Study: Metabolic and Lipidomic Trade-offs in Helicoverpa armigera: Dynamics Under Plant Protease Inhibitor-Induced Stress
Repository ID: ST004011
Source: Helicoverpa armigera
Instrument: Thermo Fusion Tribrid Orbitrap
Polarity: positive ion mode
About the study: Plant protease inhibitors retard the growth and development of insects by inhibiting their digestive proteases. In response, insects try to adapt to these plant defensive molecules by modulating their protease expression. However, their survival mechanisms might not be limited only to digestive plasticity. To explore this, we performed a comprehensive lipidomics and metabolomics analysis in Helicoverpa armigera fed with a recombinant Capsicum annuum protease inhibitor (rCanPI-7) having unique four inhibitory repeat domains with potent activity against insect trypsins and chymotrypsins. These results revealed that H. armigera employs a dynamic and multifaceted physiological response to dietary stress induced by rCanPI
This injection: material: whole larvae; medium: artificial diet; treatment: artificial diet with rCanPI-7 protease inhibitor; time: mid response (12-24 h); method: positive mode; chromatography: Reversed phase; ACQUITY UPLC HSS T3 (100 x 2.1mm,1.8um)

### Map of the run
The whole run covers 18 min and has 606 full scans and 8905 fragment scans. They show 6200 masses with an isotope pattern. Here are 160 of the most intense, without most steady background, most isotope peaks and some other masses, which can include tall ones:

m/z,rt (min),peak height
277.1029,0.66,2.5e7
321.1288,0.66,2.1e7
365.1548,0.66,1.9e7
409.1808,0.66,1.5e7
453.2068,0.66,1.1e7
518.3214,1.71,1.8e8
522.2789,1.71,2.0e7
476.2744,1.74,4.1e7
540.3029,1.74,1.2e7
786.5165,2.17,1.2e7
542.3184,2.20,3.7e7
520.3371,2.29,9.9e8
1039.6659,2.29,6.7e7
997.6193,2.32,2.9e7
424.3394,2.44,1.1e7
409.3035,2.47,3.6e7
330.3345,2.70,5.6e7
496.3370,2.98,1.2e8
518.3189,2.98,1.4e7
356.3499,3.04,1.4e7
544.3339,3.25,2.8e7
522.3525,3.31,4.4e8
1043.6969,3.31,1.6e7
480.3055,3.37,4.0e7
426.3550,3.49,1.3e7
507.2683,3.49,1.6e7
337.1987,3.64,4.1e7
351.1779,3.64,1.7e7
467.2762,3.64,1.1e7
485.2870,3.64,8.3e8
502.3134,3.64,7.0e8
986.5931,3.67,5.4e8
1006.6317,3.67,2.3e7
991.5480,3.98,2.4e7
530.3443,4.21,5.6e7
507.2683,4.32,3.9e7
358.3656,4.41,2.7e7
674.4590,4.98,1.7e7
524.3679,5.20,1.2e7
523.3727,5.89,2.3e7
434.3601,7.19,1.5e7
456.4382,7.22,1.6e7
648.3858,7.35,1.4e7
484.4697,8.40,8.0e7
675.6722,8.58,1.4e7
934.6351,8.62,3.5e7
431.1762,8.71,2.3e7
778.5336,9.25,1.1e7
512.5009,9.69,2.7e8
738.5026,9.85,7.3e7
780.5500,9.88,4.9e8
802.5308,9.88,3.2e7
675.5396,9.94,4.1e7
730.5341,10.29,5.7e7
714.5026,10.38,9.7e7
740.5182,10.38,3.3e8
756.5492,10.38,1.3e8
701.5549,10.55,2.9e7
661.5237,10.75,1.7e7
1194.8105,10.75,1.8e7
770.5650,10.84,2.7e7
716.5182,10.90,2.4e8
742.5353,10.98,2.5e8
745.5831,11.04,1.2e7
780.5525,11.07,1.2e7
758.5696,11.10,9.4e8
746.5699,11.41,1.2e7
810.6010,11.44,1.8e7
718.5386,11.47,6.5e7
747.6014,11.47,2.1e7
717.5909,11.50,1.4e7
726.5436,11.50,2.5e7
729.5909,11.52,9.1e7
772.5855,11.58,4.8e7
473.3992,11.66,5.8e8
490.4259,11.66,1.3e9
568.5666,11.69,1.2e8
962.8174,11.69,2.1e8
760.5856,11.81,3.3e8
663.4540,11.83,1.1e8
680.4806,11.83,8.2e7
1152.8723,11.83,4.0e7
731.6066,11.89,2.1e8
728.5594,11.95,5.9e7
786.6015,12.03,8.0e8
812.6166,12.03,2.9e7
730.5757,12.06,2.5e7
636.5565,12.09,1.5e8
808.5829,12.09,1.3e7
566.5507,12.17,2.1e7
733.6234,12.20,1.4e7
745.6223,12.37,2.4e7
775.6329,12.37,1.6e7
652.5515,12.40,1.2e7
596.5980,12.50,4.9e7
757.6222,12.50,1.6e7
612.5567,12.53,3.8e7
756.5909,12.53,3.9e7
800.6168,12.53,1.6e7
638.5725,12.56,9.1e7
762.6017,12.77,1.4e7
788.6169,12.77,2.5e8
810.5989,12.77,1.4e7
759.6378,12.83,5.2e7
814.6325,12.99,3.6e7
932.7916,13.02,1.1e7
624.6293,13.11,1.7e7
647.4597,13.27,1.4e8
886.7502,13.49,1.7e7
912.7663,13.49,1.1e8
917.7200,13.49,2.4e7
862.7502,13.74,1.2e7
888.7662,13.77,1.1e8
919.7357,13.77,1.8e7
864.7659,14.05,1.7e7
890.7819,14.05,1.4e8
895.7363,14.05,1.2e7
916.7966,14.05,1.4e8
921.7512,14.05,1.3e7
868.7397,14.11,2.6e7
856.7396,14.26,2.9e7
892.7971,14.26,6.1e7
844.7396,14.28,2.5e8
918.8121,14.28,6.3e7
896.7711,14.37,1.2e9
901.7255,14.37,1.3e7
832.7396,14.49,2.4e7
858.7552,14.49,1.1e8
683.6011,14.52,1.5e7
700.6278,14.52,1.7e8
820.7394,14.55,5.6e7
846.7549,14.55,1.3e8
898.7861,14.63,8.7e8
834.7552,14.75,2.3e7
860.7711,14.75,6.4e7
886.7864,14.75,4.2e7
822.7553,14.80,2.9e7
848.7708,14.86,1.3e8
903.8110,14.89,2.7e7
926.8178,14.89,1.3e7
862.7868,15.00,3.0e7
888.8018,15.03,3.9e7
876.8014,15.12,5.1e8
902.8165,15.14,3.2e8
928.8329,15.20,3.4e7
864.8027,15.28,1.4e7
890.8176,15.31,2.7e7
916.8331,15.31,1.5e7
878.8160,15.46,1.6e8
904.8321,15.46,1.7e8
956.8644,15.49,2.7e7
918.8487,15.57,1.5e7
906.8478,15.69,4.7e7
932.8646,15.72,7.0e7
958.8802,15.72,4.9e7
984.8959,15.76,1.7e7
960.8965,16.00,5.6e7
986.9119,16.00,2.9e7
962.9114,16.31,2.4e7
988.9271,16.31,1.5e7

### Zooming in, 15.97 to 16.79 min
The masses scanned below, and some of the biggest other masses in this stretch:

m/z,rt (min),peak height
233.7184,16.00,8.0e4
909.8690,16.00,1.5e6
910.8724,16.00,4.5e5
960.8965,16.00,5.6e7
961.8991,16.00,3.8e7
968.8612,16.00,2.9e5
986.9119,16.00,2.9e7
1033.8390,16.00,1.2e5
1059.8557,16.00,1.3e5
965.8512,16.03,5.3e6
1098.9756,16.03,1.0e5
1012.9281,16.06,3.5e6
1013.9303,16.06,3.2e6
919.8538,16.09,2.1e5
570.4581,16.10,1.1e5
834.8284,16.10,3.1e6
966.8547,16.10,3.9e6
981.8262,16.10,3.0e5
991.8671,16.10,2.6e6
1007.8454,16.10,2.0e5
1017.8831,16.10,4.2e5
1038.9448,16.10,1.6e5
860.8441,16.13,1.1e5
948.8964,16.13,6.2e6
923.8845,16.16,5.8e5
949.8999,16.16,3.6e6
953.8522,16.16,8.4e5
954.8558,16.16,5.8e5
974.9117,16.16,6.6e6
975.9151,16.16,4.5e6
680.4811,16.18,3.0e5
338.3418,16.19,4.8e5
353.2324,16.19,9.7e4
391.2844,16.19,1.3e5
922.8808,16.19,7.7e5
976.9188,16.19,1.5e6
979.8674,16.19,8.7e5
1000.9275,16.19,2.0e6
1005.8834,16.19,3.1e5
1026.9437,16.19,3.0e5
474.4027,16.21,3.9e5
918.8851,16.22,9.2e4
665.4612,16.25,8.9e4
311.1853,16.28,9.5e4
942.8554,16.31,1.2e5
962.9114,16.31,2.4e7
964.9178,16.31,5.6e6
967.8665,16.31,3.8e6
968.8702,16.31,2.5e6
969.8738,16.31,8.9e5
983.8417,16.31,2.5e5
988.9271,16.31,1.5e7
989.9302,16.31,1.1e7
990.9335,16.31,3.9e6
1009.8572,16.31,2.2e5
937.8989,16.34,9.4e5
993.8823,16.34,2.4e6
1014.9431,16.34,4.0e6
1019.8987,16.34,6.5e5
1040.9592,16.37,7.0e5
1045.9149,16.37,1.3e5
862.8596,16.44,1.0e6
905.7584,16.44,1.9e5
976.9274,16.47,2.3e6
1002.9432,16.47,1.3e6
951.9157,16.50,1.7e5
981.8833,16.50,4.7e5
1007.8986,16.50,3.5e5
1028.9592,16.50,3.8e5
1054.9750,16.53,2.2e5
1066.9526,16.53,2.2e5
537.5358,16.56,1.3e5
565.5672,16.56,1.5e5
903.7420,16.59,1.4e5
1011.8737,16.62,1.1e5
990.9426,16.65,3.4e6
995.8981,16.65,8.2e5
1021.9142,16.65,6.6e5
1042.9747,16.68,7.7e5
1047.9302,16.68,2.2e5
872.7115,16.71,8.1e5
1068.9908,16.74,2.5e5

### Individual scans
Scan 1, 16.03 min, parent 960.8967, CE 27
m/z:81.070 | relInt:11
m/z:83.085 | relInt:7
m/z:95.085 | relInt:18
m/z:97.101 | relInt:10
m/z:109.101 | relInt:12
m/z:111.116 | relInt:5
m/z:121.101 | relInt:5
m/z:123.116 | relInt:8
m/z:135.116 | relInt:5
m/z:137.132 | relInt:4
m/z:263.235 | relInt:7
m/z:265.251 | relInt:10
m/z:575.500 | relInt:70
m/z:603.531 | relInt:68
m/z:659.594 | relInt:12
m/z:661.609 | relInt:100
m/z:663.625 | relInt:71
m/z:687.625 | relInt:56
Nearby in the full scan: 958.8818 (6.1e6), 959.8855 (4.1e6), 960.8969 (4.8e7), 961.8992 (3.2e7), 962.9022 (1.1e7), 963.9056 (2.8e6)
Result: Level 3: TG 58:2 | C61H114O6 | [M+NH4]+. Only the total of carbons and double bonds is known.
Peak assignments:
m/z 81.070 C6H9+
m/z 83.085 C6H11+
m/z 95.085 C7H11+
m/z 97.101 C7H13+
m/z 109.101 C8H13+
m/z 111.116 C8H15+
m/z 121.101 C9H13+
m/z 123.116 C9H15+
m/z 135.116 C10H15+
m/z 137.132 C10H17+
m/z 263.235 C18H31O+
m/z 265.251 C18H33O+
m/z 575.500 C37H67O4+
m/z 603.531 C39H71O4+
m/z 659.594 C43H79O4+
m/z 661.609 C43H81O4+
m/z 663.625 C43H83O4+
m/z 687.625 C45H83O4+

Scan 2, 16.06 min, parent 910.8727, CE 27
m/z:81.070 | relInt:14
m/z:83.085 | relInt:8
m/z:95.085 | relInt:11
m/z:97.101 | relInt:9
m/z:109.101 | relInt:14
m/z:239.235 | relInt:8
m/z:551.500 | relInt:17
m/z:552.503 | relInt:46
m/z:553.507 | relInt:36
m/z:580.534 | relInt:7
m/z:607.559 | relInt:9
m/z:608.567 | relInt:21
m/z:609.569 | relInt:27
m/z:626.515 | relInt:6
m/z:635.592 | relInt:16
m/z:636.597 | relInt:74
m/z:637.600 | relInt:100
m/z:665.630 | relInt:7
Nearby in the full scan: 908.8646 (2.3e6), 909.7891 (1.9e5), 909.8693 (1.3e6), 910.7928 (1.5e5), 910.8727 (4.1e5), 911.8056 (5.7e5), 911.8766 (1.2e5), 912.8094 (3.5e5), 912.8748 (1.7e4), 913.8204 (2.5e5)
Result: Ion formula probably C57H114NO6+. What was isolated is the M+2 isotope of that ion. (p = 0.68)

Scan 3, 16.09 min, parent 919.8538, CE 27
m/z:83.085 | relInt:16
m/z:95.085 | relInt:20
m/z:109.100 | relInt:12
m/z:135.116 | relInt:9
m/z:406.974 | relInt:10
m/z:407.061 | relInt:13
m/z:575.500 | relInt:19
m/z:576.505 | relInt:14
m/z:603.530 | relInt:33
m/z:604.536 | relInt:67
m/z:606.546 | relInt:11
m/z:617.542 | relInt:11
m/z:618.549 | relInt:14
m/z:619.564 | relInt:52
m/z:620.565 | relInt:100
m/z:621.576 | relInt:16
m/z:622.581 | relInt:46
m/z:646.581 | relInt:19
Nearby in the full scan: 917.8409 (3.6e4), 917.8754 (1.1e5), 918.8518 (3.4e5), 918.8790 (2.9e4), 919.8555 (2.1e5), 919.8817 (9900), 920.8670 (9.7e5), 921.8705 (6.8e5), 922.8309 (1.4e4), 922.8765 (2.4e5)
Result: Ion formula probably C58H112NO6+.

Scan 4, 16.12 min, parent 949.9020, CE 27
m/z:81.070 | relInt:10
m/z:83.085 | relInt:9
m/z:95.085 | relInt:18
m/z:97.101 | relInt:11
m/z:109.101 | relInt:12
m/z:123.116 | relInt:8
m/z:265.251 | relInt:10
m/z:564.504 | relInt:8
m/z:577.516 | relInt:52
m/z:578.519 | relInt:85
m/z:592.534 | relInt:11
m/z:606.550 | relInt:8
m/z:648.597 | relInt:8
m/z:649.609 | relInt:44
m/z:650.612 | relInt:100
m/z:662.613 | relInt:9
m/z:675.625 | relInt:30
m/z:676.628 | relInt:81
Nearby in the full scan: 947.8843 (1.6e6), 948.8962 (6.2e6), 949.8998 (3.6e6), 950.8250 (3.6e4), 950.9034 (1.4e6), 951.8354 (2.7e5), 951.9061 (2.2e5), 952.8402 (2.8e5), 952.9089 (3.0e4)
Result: Ion formula probably C60H118NO6+.

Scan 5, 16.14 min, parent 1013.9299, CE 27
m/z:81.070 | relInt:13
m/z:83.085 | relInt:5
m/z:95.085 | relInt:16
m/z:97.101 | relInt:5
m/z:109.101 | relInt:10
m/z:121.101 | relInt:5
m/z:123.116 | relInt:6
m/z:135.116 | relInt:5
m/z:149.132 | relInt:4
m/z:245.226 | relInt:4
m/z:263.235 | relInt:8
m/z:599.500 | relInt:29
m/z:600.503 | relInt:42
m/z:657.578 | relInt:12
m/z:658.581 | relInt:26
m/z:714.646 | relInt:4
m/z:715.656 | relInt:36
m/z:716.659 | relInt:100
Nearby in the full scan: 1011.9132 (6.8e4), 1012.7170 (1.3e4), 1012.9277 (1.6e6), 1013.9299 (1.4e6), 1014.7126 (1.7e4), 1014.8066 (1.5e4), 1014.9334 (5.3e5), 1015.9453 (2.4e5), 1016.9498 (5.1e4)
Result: Ion formula probably C65H122NO6+.

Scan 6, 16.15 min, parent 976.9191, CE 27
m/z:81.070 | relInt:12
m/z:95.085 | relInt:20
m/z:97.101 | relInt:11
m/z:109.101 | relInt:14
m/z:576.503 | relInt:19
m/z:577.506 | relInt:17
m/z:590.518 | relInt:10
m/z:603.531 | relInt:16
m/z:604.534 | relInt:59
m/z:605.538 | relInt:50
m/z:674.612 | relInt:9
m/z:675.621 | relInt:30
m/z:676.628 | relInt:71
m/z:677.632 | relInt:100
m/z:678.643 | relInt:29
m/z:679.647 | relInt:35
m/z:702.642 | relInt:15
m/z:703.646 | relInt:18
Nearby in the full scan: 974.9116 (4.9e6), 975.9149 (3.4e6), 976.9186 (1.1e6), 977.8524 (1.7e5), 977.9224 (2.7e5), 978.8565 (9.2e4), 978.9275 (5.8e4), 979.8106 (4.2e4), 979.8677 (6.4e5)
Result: Ion formula C62H120NO6+; adduct and structure open. What was isolated is the M+2 isotope of that ion. (p = 0.92)

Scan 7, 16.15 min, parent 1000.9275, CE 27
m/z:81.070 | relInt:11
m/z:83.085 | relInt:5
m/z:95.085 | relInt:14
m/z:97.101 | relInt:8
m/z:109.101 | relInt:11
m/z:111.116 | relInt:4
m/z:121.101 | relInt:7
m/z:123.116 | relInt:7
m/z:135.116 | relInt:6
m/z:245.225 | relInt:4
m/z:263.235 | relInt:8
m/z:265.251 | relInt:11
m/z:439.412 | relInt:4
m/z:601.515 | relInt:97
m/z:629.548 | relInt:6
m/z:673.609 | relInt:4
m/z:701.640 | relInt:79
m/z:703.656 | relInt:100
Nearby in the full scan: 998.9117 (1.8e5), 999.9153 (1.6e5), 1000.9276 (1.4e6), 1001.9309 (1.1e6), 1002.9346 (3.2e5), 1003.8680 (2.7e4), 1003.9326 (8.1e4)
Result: [M+NH4]+ of TG 61:3, C64H118O6 (rule-based lipid annotation).
Peak assignments:
m/z 81.070 C6H9+
m/z 83.085 C6H11+
m/z 95.085 C7H11+
m/z 97.101 C7H13+
m/z 109.101 C8H13+
m/z 111.116 C8H15+
m/z 121.101 C9H13+
m/z 123.116 C9H15+
m/z 135.116 C10H15+
m/z 263.235 C18H31O+
m/z 265.251 C18H33O+
m/z 439.412 C28H55O3+
m/z 601.515 C39H69O4+
m/z 629.548 C41H73O4+
m/z 673.609 C44H81O4+
m/z 701.640 C46H85O4+
m/z 703.656 C46H87O4+

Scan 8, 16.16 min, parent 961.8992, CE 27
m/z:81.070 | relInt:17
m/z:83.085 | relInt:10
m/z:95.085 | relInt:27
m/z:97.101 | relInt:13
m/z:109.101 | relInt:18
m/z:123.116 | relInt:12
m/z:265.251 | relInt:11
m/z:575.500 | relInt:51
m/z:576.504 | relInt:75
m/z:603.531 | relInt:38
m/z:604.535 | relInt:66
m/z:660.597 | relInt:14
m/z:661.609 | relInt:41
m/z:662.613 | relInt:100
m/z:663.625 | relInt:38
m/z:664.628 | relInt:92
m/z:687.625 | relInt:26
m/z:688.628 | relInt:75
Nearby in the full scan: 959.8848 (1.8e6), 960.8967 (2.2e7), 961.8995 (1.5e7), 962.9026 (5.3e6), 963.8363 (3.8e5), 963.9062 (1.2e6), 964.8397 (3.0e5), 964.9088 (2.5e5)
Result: Ion formula probably C61H118NO6+.

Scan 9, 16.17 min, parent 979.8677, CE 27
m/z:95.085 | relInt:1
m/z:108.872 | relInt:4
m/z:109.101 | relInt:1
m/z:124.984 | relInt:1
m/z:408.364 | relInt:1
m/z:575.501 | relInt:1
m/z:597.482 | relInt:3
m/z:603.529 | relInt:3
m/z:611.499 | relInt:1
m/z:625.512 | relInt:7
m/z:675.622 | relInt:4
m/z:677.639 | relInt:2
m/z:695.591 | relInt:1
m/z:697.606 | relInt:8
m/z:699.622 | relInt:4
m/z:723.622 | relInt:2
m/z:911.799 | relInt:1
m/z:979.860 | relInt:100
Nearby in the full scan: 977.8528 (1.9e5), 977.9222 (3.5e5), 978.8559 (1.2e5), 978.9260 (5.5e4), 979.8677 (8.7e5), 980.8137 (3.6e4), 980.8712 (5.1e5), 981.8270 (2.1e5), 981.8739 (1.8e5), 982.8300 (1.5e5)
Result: Ion C62H116NaO6+, likely [M+Na]+ of C62H116O6; structure open. (p = 0.83).
Peak assignments:
m/z 95.085 C7H11+
m/z 109.101 C8H13+
m/z 124.984 C3H2NaO4+
m/z 597.482 C37H66NaO4+
m/z 611.499 C38H68NaO4+
m/z 625.512 C39H70NaO4+
m/z 695.591 C44H80NaO4+
m/z 723.622 C46H84NaO4+
m/z 911.799 C57H108NaO6+ (C5H8 lost)
m/z 979.860 C62H116NaO6+ (precursor)

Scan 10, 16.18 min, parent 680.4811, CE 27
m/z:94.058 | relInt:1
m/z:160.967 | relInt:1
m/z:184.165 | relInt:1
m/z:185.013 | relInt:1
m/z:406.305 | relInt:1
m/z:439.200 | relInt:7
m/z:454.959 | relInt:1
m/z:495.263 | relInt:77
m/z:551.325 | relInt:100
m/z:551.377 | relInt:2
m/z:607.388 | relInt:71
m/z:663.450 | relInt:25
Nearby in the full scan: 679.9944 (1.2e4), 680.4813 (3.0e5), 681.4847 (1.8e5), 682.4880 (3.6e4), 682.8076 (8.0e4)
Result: Likely Tris(2,4-di-tert-butylphenyl)phosphate, CC(C)(C)c1ccc(OP(=O)(Oc2ccc(C(C)(C)C)cc2C(C)(C)C)Oc2ccc(C(C)(C)C)cc2C(C)(C)C)c(C(C)(C)C)c1 or a close isomer (C42H63O4P, [M+NH4]+). (p = 0.75). Class: Organic phosphoric acids and derivatives.
Peak assignments:
m/z 439.200 C26H32O4P+
m/z 495.263 C30H40O4P+ (C12H27N lost)
m/z 551.325 C34H48O4P+ (C8H19N lost)
m/z 607.388 C38H56O4P+ (C4H11N lost)
m/z 663.450 C42H64O4P+ (NH3 lost)
Structure candidates for C42H63O4P [M+NH4]+, most likely first:
Tris(2,4-di-tert-butylphenyl)phosphate, CC(C)(C)c1ccc(OP(=O)(Oc2ccc(C(C)(C)C)cc2C(C)(C)C)Oc2ccc(C(C)(C)C)cc2C(C)(C)C)c(C(C)(C)C)c1, p=40%
tris(3,5-ditert-butylphenyl) phosphate, CC(C)(C)c1cc(OP(=O)(Oc2cc(C(C)(C)C)cc(C(C)(C)C)c2)Oc2cc(C(C)(C)C)cc(C(C)(C)C)c2)cc(C(C)(C)C)c1, p=4%
other, p=56%

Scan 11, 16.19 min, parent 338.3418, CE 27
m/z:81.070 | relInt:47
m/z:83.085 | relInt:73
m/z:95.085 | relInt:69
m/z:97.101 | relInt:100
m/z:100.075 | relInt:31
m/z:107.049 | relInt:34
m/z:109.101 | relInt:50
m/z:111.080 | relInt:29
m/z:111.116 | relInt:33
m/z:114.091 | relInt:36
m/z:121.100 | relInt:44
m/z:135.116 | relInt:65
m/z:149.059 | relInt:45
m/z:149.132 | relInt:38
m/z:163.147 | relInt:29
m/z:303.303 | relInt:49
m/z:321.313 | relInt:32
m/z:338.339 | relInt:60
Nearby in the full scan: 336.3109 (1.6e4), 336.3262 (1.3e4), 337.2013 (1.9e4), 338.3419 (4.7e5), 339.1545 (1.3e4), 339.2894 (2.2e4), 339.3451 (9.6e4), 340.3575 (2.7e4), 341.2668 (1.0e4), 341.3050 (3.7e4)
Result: Ion C22H44NO+, likely [M+H]+ of C22H43NO; structure open. (p = 0.97).
Peak assignments:
m/z 81.070 C6H9+
m/z 83.085 C6H11+
m/z 95.085 C7H11+
m/z 97.101 C7H13+
m/z 100.075 C5H10NO+
m/z 109.101 C8H13+
m/z 111.080 C7H11O+
m/z 111.116 C8H15+
m/z 114.091 C6H12NO+
m/z 121.100 C9H13+
m/z 135.116 C10H15+
m/z 149.132 C11H17+
m/z 163.147 C12H19+
m/z 303.303 C22H39+ (H2O + NH3 lost)
m/z 321.313 C22H41O+ (NH3 lost)
m/z 338.339 C22H44NO+ (precursor)

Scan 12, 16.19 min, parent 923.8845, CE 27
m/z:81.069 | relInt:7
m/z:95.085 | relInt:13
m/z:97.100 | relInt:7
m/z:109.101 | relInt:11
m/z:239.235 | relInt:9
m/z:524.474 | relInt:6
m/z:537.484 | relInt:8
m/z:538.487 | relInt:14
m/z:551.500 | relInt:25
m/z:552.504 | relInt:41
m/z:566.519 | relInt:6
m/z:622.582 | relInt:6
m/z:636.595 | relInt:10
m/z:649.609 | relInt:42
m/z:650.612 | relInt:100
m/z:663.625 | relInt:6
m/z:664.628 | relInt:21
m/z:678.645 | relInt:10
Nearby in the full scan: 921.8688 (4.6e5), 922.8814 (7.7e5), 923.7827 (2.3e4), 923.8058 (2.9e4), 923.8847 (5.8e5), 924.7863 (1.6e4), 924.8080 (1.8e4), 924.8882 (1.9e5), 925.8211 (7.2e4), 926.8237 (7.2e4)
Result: Ion formula probably C58H116NO6+.

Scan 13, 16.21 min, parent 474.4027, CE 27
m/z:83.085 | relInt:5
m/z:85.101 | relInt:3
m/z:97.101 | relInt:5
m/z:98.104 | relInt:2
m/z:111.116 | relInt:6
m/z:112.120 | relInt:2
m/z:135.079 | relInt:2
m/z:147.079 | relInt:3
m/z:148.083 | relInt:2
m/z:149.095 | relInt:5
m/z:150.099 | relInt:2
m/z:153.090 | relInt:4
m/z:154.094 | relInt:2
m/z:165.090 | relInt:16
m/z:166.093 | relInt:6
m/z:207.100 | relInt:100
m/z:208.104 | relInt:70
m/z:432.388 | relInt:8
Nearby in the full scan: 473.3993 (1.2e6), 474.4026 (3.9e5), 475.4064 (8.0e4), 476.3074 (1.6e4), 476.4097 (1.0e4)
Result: Tentatively alpha-TOCHOPHERYL ACETATE, CC(=O)Oc1c(C)c(C)c2c(c1C)CCC(C)(CCCC(C)CCCC(C)CCCC(C)C)O2 or a related isomer (C31H52O3, [M+H]+). What was isolated is the M+1 isotope of that ion. (p = 0.66)

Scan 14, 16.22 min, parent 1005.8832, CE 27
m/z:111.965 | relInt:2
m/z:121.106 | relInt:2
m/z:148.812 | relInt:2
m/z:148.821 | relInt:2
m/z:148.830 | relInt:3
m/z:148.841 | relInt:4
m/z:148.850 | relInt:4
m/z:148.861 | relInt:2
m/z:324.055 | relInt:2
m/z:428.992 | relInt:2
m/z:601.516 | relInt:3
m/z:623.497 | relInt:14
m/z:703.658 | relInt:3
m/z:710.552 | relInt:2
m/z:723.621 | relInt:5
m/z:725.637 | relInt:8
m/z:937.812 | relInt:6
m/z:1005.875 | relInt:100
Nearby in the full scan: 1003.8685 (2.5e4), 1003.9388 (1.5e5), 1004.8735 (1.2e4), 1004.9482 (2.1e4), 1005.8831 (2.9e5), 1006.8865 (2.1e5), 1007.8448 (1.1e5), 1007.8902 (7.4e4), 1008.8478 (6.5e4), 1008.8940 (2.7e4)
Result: Appears at about the same time as scan 7, and the two masses fit one molecule, C64H118O6, as [M+NH4]+ there and [M+Na]+ here. So this ion is probably C64H118NaO6+.
Peak assignments:
m/z 623.497 C39H68NaO4+
m/z 937.812 C59H110NaO6+ (C5H8 lost)
m/z 1005.875 C64H118NaO6+ (precursor)

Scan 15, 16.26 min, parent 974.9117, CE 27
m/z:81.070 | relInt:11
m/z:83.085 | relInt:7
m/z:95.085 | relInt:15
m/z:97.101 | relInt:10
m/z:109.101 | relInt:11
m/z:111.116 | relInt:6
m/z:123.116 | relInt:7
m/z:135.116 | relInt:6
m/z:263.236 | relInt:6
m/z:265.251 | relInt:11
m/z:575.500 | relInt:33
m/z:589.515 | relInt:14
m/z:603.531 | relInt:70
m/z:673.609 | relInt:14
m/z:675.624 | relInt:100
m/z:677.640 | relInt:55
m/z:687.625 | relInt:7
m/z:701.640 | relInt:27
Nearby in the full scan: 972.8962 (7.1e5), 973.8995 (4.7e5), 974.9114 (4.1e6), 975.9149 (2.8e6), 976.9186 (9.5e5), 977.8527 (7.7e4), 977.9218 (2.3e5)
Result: Comes out with scan 9, and the two masses fit one molecule, C62H116O6, as [M+Na]+ there and [M+NH4]+ here. triacylglycerol; TG 59:2; C62H116O6; [M+NH4]+.
Peak assignments:
m/z 81.070 C6H9+
m/z 83.085 C6H11+
m/z 95.085 C7H11+
m/z 97.101 C7H13+
m/z 109.101 C8H13+
m/z 111.116 C8H15+
m/z 123.116 C9H15+
m/z 135.116 C10H15+
m/z 263.236 C18H31O+
m/z 265.251 C18H33O+
m/z 575.500 C37H67O4+
m/z 589.515 C38H69O4+
m/z 603.531 C39H71O4+
m/z 673.609 C44H81O4+
m/z 675.624 C44H83O4+
m/z 677.640 C44H85O4+
m/z 687.625 C45H83O4+
m/z 701.640 C46H85O4+

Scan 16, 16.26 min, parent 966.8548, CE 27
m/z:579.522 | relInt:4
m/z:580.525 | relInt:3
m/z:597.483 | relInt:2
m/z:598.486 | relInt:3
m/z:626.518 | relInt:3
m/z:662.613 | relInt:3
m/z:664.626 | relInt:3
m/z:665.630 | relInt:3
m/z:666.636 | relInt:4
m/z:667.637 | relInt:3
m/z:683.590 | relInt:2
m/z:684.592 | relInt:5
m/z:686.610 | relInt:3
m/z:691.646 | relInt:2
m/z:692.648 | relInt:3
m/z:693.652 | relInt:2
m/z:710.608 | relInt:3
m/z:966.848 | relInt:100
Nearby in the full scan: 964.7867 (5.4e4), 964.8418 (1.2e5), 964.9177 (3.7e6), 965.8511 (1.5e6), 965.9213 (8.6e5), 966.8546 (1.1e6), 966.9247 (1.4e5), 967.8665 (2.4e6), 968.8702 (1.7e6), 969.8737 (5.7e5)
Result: Ion formula probably C61H114NaO6+. (p = 0.86) Class: Glycerolipids. What was isolated is the M+1 isotope of that ion.

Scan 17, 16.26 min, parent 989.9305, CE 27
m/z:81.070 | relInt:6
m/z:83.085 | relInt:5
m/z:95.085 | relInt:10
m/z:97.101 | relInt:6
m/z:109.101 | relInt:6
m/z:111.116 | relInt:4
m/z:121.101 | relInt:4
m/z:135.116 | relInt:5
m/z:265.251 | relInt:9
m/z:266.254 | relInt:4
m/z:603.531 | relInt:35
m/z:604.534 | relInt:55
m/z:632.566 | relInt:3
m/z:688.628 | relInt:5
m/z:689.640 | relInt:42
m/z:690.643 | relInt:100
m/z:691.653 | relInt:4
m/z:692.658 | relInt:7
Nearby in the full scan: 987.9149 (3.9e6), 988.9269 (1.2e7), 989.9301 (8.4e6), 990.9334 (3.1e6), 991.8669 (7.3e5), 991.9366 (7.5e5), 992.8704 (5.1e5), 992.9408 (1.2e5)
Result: Ion formula probably C62H121N2O6+. Another ion of the same compound would help confirm this. (p = 0.80).
Peak assignments:
m/z 81.070 C6H9+
m/z 83.085 C6H11+
m/z 95.085 C7H11+
m/z 97.101 C7H13+
m/z 109.101 C8H13+
m/z 121.101 C9H13+
m/z 135.116 C10H15+
m/z 265.251 C18H33O+
m/z 692.658 C44H86NO4+

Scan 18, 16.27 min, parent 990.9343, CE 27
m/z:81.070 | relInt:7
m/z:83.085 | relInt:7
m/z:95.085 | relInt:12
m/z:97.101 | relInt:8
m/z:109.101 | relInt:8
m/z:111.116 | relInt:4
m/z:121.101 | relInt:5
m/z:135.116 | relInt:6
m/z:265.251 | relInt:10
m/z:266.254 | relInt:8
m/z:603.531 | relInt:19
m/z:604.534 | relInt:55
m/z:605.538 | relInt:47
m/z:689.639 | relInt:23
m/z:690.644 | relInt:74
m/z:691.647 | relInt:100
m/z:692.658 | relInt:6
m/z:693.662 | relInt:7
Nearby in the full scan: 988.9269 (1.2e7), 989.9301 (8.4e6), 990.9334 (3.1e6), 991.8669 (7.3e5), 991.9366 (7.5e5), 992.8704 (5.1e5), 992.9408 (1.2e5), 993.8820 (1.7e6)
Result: Ion formula probably C63H122NO6+. What was isolated is the M+2 isotope of that ion. (p = 0.76)

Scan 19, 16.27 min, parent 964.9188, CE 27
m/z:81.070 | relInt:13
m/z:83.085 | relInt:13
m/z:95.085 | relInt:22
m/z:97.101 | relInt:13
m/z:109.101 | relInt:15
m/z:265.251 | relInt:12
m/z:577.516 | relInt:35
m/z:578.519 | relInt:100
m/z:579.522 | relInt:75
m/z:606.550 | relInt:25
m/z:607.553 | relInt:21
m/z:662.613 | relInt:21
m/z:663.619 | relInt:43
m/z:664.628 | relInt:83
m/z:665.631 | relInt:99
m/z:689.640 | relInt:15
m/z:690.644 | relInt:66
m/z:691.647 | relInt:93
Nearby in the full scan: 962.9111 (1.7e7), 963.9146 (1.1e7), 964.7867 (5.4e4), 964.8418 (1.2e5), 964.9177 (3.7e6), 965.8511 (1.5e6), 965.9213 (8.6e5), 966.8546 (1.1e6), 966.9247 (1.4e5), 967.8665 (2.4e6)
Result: Ion formula probably C61H120NO6+. What was isolated is the M+2 isotope of that ion. (p = 0.71)

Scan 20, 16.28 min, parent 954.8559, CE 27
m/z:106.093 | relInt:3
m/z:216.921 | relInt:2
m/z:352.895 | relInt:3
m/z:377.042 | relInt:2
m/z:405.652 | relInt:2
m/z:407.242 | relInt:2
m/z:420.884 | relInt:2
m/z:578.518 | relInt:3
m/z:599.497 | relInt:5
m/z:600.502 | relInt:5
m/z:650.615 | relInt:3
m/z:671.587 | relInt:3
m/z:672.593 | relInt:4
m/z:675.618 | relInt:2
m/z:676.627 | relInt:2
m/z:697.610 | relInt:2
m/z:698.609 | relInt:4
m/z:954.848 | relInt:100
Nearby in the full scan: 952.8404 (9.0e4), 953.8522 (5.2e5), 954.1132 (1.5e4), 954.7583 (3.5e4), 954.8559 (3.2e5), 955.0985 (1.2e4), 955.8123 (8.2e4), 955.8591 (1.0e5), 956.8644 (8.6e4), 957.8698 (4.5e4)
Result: Ion formula probably C60H114NaO6+.

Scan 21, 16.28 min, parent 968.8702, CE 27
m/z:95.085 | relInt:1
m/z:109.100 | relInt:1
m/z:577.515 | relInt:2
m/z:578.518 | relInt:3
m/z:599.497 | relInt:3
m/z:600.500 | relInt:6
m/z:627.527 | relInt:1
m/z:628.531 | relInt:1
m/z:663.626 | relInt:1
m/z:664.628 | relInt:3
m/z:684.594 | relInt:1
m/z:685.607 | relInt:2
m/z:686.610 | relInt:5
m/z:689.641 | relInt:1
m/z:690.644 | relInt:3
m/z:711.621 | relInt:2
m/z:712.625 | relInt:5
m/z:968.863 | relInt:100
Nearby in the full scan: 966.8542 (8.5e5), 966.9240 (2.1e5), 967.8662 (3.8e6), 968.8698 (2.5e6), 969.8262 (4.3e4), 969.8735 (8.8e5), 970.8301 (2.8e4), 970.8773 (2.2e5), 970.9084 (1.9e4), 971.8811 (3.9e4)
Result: Ion formula probably C60H115NNaO6+. Another ion of the same compound would help confirm this. (p = 0.61).
Peak assignments:
m/z 95.085 C7H11+
m/z 109.100 C8H13+
m/z 599.497 C37H68NaO4+
m/z 627.527 C39H72NaO4+
m/z 664.628 C44H83NNaO+
m/z 686.610 C44H80NO4+
m/z 690.644 C46H85NNaO+
m/z 711.621 C45H84NaO4+
m/z 968.863 C60H115NNaO6+ (precursor)

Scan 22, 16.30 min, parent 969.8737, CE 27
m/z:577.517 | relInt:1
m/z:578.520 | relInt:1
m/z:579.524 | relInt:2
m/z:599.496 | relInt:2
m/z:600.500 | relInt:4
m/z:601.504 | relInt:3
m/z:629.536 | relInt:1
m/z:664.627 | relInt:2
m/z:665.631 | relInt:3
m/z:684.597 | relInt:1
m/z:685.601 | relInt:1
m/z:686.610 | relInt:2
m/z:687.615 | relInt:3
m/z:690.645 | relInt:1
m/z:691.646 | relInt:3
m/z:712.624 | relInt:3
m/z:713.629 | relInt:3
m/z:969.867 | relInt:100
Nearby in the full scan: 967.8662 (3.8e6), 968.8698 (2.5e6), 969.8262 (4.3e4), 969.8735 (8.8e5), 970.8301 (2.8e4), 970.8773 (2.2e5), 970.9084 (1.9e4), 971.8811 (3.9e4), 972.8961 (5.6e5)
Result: Ion formula probably C61H116NaO6+. What was isolated is the M+2 isotope of that ion.

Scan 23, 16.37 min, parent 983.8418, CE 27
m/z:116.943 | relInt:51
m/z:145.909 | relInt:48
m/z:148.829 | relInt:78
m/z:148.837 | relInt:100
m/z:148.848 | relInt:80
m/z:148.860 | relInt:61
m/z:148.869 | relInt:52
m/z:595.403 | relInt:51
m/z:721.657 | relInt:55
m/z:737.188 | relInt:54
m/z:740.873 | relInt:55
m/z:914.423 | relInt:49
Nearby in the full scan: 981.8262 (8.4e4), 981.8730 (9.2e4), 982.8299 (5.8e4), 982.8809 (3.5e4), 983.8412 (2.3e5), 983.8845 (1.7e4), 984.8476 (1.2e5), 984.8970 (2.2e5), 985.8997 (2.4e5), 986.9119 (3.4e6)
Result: Ion formula C61H116KO6+; adduct and structure open. Another ion of the same compound would help confirm this. Some main peaks are unassigned, so the spectrum may be mixed.

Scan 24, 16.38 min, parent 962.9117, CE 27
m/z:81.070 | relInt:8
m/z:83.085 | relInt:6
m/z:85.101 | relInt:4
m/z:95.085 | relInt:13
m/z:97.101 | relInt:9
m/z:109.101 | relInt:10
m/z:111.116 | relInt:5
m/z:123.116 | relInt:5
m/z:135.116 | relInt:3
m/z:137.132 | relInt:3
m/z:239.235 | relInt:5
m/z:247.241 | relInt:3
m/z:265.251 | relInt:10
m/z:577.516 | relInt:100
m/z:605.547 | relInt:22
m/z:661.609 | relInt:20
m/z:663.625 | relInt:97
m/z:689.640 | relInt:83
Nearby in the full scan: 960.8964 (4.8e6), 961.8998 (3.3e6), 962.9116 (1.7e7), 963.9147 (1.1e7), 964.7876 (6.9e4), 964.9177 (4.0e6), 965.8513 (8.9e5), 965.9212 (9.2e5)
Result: Appears at about the same time as scan 23, and the two masses fit one molecule, C61H116O6, as [M+K]+ there and [M+NH4]+ here. [M+NH4]+ of TG 58:1, C61H116O6 (rule-based lipid annotation).
Peak assignments:
m/z 81.070 C6H9+
m/z 83.085 C6H11+
m/z 95.085 C7H11+
m/z 97.101 C7H13+
m/z 109.101 C8H13+
m/z 111.116 C8H15+
m/z 123.116 C9H15+
m/z 239.235 C16H31O+
m/z 265.251 C18H33O+
m/z 577.516 C37H69O4+
m/z 605.547 C39H73O4+
m/z 661.609 C43H81O4+
m/z 663.625 C43H83O4+
m/z 689.640 C45H85O4+

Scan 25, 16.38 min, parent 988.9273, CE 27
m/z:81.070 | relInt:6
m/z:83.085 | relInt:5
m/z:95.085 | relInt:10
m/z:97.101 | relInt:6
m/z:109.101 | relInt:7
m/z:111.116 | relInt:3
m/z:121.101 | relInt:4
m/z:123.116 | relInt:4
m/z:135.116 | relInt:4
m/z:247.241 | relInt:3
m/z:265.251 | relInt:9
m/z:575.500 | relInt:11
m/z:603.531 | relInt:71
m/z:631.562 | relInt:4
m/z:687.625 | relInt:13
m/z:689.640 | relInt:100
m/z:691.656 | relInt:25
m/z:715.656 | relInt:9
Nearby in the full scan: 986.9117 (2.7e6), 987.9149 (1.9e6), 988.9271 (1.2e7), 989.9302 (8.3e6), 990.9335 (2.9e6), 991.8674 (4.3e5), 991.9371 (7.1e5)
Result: [M+NH4]+ of TG 60:2, C63H118O6 (rule-based lipid annotation).
Peak assignments:
m/z 81.070 C6H9+
m/z 83.085 C6H11+
m/z 95.085 C7H11+
m/z 97.101 C7H13+
m/z 109.101 C8H13+
m/z 123.116 C9H15+
m/z 135.116 C10H15+
m/z 265.251 C18H33O+
m/z 575.500 C37H67O4+
m/z 603.531 C39H71O4+
m/z 631.562 C41H75O4+
m/z 687.625 C45H83O4+
m/z 689.640 C45H85O4+
m/z 691.656 C45H87O4+
m/z 715.656 C47H87O4+

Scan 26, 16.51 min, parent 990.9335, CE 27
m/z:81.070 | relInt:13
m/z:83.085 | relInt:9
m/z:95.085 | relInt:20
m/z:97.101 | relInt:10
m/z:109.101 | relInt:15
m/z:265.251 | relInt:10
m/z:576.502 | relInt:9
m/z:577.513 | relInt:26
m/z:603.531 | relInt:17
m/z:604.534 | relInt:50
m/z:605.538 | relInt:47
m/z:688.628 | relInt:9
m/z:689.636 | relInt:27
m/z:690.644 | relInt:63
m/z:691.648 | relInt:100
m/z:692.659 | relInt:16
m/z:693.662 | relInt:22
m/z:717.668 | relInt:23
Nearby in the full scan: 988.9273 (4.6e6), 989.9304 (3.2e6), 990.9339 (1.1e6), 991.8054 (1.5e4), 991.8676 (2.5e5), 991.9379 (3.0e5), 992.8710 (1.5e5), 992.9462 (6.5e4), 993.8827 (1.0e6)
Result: Low-mass fragments fit 109.101 C8H13+, 97.101 C7H13+, 95.085 C7H11+, 83.085 C6H11+, 81.070 C6H9+. No confident formula. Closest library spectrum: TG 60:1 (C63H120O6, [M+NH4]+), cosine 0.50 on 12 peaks; too weak to name it.

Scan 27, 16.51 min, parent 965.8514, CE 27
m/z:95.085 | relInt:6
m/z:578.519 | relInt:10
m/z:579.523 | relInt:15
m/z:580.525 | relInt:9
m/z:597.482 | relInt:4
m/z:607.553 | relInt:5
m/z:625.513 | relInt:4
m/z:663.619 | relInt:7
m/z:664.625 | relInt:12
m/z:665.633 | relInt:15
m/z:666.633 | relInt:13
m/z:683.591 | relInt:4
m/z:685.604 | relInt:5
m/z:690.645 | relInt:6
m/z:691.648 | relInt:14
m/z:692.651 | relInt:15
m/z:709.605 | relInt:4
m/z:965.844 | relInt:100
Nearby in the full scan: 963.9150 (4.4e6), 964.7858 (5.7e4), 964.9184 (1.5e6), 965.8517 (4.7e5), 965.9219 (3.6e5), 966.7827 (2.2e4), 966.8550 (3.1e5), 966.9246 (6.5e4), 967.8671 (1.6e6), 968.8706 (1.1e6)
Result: This mass peaks at the same time as that of scan 1, and the two masses fit one molecule, C61H114O6, as [M+NH4]+ there and [M+Na]+ here. So this ion is probably C61H114NaO6+.
Peak assignments:
m/z 95.085 C7H11+
m/z 597.482 C37H66NaO4+
m/z 625.513 C39H70NaO4+
m/z 663.619 C41H84NaO4+
m/z 691.648 C43H88NaO4+
m/z 709.605 C45H82NaO4+
m/z 965.844 C61H114NaO6+ (precursor)

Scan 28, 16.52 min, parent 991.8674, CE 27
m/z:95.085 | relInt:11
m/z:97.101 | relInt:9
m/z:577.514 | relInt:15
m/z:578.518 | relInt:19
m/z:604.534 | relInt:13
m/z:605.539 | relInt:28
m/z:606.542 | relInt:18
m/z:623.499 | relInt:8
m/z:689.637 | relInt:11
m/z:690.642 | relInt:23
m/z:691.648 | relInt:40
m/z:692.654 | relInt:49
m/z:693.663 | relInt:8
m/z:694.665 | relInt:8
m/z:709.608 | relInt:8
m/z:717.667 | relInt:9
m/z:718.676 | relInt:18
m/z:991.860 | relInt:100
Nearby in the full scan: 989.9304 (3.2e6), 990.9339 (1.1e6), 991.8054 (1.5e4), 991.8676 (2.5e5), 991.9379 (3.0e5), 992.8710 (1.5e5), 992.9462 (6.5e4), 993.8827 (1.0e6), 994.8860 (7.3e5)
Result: Ion formula probably C63H116NaO6+. (p = 0.87) Class: Glycerolipids. The spectrum may be mixed.
Peak assignments:
m/z 95.085 C7H11+
m/z 97.101 C7H13+
m/z 623.499 C39H68NaO4+
m/z 691.648 C43H88NaO4+
m/z 991.860 C63H116NaO6+ (precursor)

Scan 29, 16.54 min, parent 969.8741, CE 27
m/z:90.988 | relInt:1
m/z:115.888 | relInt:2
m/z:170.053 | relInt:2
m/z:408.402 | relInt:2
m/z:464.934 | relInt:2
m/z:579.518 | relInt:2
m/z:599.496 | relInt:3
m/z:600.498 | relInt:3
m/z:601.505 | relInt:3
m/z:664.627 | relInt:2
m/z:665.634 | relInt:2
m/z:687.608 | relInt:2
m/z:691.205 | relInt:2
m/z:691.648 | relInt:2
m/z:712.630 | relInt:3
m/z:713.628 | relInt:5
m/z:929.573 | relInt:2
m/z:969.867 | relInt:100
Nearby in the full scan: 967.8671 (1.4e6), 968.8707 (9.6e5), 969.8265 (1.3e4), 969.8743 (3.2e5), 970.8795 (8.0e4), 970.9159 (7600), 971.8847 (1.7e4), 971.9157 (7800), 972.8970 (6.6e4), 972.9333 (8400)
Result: Ion formula probably C63H115O6+. What was isolated is the M+2 isotope of that ion.

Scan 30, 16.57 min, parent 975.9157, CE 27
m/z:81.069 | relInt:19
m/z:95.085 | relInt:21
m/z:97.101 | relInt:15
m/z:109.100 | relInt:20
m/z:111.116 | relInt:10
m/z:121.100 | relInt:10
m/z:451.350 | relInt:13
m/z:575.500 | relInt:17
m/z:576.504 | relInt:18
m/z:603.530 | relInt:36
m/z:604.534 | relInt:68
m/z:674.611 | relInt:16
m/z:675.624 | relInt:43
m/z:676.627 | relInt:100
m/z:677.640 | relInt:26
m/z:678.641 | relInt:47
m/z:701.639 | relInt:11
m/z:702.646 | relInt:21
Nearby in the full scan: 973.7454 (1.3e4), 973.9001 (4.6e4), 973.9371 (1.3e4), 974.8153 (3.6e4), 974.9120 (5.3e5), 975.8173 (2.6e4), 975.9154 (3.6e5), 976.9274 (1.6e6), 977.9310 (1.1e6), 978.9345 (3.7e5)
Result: Low-mass fragments fit 111.116 C8H15+, 109.100 C8H13+, 97.101 C7H13+, 95.085 C7H11+, 81.069 C6H9+. No confident formula. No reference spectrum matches.

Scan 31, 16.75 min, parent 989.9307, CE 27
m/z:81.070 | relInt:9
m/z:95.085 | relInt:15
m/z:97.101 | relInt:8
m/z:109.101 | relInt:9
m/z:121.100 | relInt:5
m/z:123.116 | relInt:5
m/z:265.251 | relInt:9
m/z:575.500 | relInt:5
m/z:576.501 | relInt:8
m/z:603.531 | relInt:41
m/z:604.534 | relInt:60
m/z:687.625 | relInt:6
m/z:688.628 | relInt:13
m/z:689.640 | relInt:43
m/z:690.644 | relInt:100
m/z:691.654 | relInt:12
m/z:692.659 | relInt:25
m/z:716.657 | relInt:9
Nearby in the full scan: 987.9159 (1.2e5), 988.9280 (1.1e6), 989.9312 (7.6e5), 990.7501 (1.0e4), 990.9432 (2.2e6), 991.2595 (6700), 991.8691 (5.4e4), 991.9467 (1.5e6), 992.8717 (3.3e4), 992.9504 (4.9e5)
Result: Ion formula probably C63H122NO6+.

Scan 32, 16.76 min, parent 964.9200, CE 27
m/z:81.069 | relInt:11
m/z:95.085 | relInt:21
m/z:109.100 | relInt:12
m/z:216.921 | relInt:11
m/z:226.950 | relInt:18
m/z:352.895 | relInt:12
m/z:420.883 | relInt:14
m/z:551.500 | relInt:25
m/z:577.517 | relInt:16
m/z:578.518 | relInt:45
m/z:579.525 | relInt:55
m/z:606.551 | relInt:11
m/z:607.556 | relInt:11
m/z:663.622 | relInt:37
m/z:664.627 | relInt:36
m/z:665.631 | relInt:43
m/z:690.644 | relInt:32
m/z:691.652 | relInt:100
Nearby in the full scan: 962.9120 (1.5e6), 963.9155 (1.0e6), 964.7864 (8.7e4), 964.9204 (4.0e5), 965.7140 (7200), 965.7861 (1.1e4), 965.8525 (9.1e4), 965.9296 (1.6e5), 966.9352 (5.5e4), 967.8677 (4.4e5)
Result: Ion formula probably C61H120NO6+. What was isolated is the M+2 isotope of that ion. (p = 0.82)

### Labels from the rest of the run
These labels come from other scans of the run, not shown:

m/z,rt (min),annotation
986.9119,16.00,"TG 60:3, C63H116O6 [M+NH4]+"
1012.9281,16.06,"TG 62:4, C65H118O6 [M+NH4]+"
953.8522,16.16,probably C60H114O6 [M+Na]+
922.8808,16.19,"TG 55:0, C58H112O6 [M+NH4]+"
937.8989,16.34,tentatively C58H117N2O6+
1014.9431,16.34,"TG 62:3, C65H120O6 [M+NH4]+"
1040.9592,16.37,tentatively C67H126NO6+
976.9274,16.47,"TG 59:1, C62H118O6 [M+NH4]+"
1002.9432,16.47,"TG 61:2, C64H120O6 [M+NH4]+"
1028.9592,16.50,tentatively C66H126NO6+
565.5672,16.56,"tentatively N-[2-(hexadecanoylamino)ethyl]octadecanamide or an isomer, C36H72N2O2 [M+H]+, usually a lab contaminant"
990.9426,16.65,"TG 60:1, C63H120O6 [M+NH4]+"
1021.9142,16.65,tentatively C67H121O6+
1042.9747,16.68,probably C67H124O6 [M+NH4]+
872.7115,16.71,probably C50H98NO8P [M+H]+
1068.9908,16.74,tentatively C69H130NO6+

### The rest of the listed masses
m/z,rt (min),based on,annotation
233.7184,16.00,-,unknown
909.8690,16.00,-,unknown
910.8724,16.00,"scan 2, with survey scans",probably an isotope peak of 909.8690
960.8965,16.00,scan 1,"TG 58:2, C61H114O6 [M+NH4]+"
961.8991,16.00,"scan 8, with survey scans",probably an isotope peak of 960.8965
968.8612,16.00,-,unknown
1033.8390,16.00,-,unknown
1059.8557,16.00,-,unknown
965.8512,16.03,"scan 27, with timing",probably [M+Na]+ of the molecule that gives 960.8965 (TG 58:2)
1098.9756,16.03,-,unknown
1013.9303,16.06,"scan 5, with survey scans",probably an isotope peak of 1012.9281
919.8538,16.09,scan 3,perhaps an isotope peak of C58H112NO6+
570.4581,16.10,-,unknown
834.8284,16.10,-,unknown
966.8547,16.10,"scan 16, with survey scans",probably an isotope peak of 965.8512
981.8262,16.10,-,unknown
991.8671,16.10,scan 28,tentatively C63H116NaO6+ (the spectrum may be mixed)
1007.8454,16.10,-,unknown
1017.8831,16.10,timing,probably [M+Na]+ of the molecule that gives 1012.9281 (TG 62:4)
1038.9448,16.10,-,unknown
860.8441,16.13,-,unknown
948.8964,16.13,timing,probably [M+NH4]+ of the molecule that gives 953.8522 (C60H114O6)
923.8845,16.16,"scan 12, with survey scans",probably an isotope peak of 922.8808
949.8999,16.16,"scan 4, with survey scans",probably an isotope peak of 948.8964
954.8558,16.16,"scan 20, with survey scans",probably an isotope peak of 953.8522
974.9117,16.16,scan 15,"TG 59:2, C62H116O6 [M+NH4]+"
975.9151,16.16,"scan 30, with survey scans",probably an isotope peak of 974.9117
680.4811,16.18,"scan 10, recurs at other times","likely Tris(2,4-di-tert-butylphenyl)phosphate or an isomer, C42H63O4P [M+NH4]+, usually a lab contaminant (perhaps background, or a peak's tail)"
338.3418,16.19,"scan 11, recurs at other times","probably C22H43NO [M+H]+ (perhaps background, or a peak's tail)"
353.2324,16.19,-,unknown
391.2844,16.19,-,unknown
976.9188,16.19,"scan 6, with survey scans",probably an isotope peak of 974.9117
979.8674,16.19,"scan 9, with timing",probably [M+Na]+ of the molecule that gives 974.9117 (TG 59:2)
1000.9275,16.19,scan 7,"TG 61:3, C64H118O6 [M+NH4]+"
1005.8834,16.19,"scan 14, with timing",probably [M+Na]+ of the molecule that gives 1000.9275 (TG 61:3)
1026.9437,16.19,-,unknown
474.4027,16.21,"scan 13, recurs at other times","perhaps an isotope peak of C31H53O3+ (perhaps background, or a peak's tail)"
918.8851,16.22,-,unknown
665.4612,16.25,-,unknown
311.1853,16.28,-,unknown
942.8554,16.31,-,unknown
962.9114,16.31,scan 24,"TG 58:1, C61H116O6 [M+NH4]+"
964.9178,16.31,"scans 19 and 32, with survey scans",probably an isotope peak of 962.9114
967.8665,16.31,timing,probably [M+Na]+ of the molecule that gives 962.9114 (TG 58:1)
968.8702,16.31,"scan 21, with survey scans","probably an isotope peak of 967.8665, and not the ion that its scan alone suggests"
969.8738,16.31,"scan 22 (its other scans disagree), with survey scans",probably an isotope peak of 967.8665
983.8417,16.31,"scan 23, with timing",probably [M+K]+ of the molecule that gives 962.9114 (TG 58:1)
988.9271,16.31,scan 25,"TG 60:2, C63H118O6 [M+NH4]+"
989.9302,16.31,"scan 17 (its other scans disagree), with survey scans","probably an isotope peak of 988.9271, and not the ion that its scan alone suggests"
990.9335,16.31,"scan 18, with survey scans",probably an isotope peak of 988.9271
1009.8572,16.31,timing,probably [M+K]+ of the molecule that gives 988.9271 (TG 60:2)
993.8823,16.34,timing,probably [M+Na]+ of the molecule that gives 988.9271 (TG 60:2)
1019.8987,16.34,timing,probably [M+Na]+ of the molecule that gives 1014.9431 (TG 62:3)
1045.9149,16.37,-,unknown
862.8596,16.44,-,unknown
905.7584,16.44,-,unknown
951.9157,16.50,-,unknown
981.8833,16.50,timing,probably [M+Na]+ of the molecule that gives 976.9274 (TG 59:1)
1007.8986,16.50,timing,probably [M+Na]+ of the molecule that gives 1002.9432 (TG 61:2)
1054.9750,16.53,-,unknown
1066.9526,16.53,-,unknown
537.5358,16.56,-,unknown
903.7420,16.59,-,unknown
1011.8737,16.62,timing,probably [M+K]+ of the molecule that gives 990.9426 (TG 60:1)
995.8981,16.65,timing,probably [M+Na]+ of the molecule that gives 990.9426 (TG 60:1)
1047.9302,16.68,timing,probably [M+Na]+ of the molecule that gives 1042.9747 (C67H124O6)

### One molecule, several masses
- At 16.00 min, 2 masses probably come from one molecule, TG 58:2 (C61H114O6): 960.8965 [M+NH4]+ and 965.8512 [M+Na]+.
- At 16.06 min, 2 masses probably come from one molecule, TG 62:4 (C65H118O6): 1012.9281 [M+NH4]+ and 1017.8831 [M+Na]+.
- At 16.16 min, 2 masses probably come from one molecule, TG 59:2 (C62H116O6): 974.9117 [M+NH4]+ and 979.8674 [M+Na]+.
- At 16.16 min, 2 masses probably come from one molecule, C60H114O6: 953.8522 [M+Na]+ and 948.8964 [M+NH4]+.
- At 16.19 min, 2 masses probably come from one molecule, TG 61:3 (C64H118O6): 1000.9275 [M+NH4]+ and 1005.8834 [M+Na]+.
- At 16.31 min, 3 masses probably come from one molecule, TG 58:1 (C61H116O6): 962.9114 [M+NH4]+, 967.8665 [M+Na]+ and 983.8417 [M+K]+.
- At 16.31 min, 3 masses probably come from one molecule, TG 60:2 (C63H118O6): 988.9271 [M+NH4]+, 993.8823 [M+Na]+ and 1009.8572 [M+K]+.
- At 16.34 min, 2 masses probably come from one molecule, TG 62:3 (C65H120O6): 1014.9431 [M+NH4]+ and 1019.8987 [M+Na]+.
- At 16.47 min, 2 masses probably come from one molecule, TG 59:1 (C62H118O6): 976.9274 [M+NH4]+ and 981.8833 [M+Na]+.
- At 16.47 min, 2 masses probably come from one molecule, TG 61:2 (C64H120O6): 1002.9432 [M+NH4]+ and 1007.8986 [M+Na]+.
- At 16.65 min, 3 masses probably come from one molecule, TG 60:1 (C63H120O6): 990.9426 [M+NH4]+, 995.8981 [M+Na]+ and 1011.8737 [M+K]+.
- At 16.68 min, 2 masses probably come from one molecule, C67H124O6: 1042.9747 [M+NH4]+ and 1047.9302 [M+Na]+.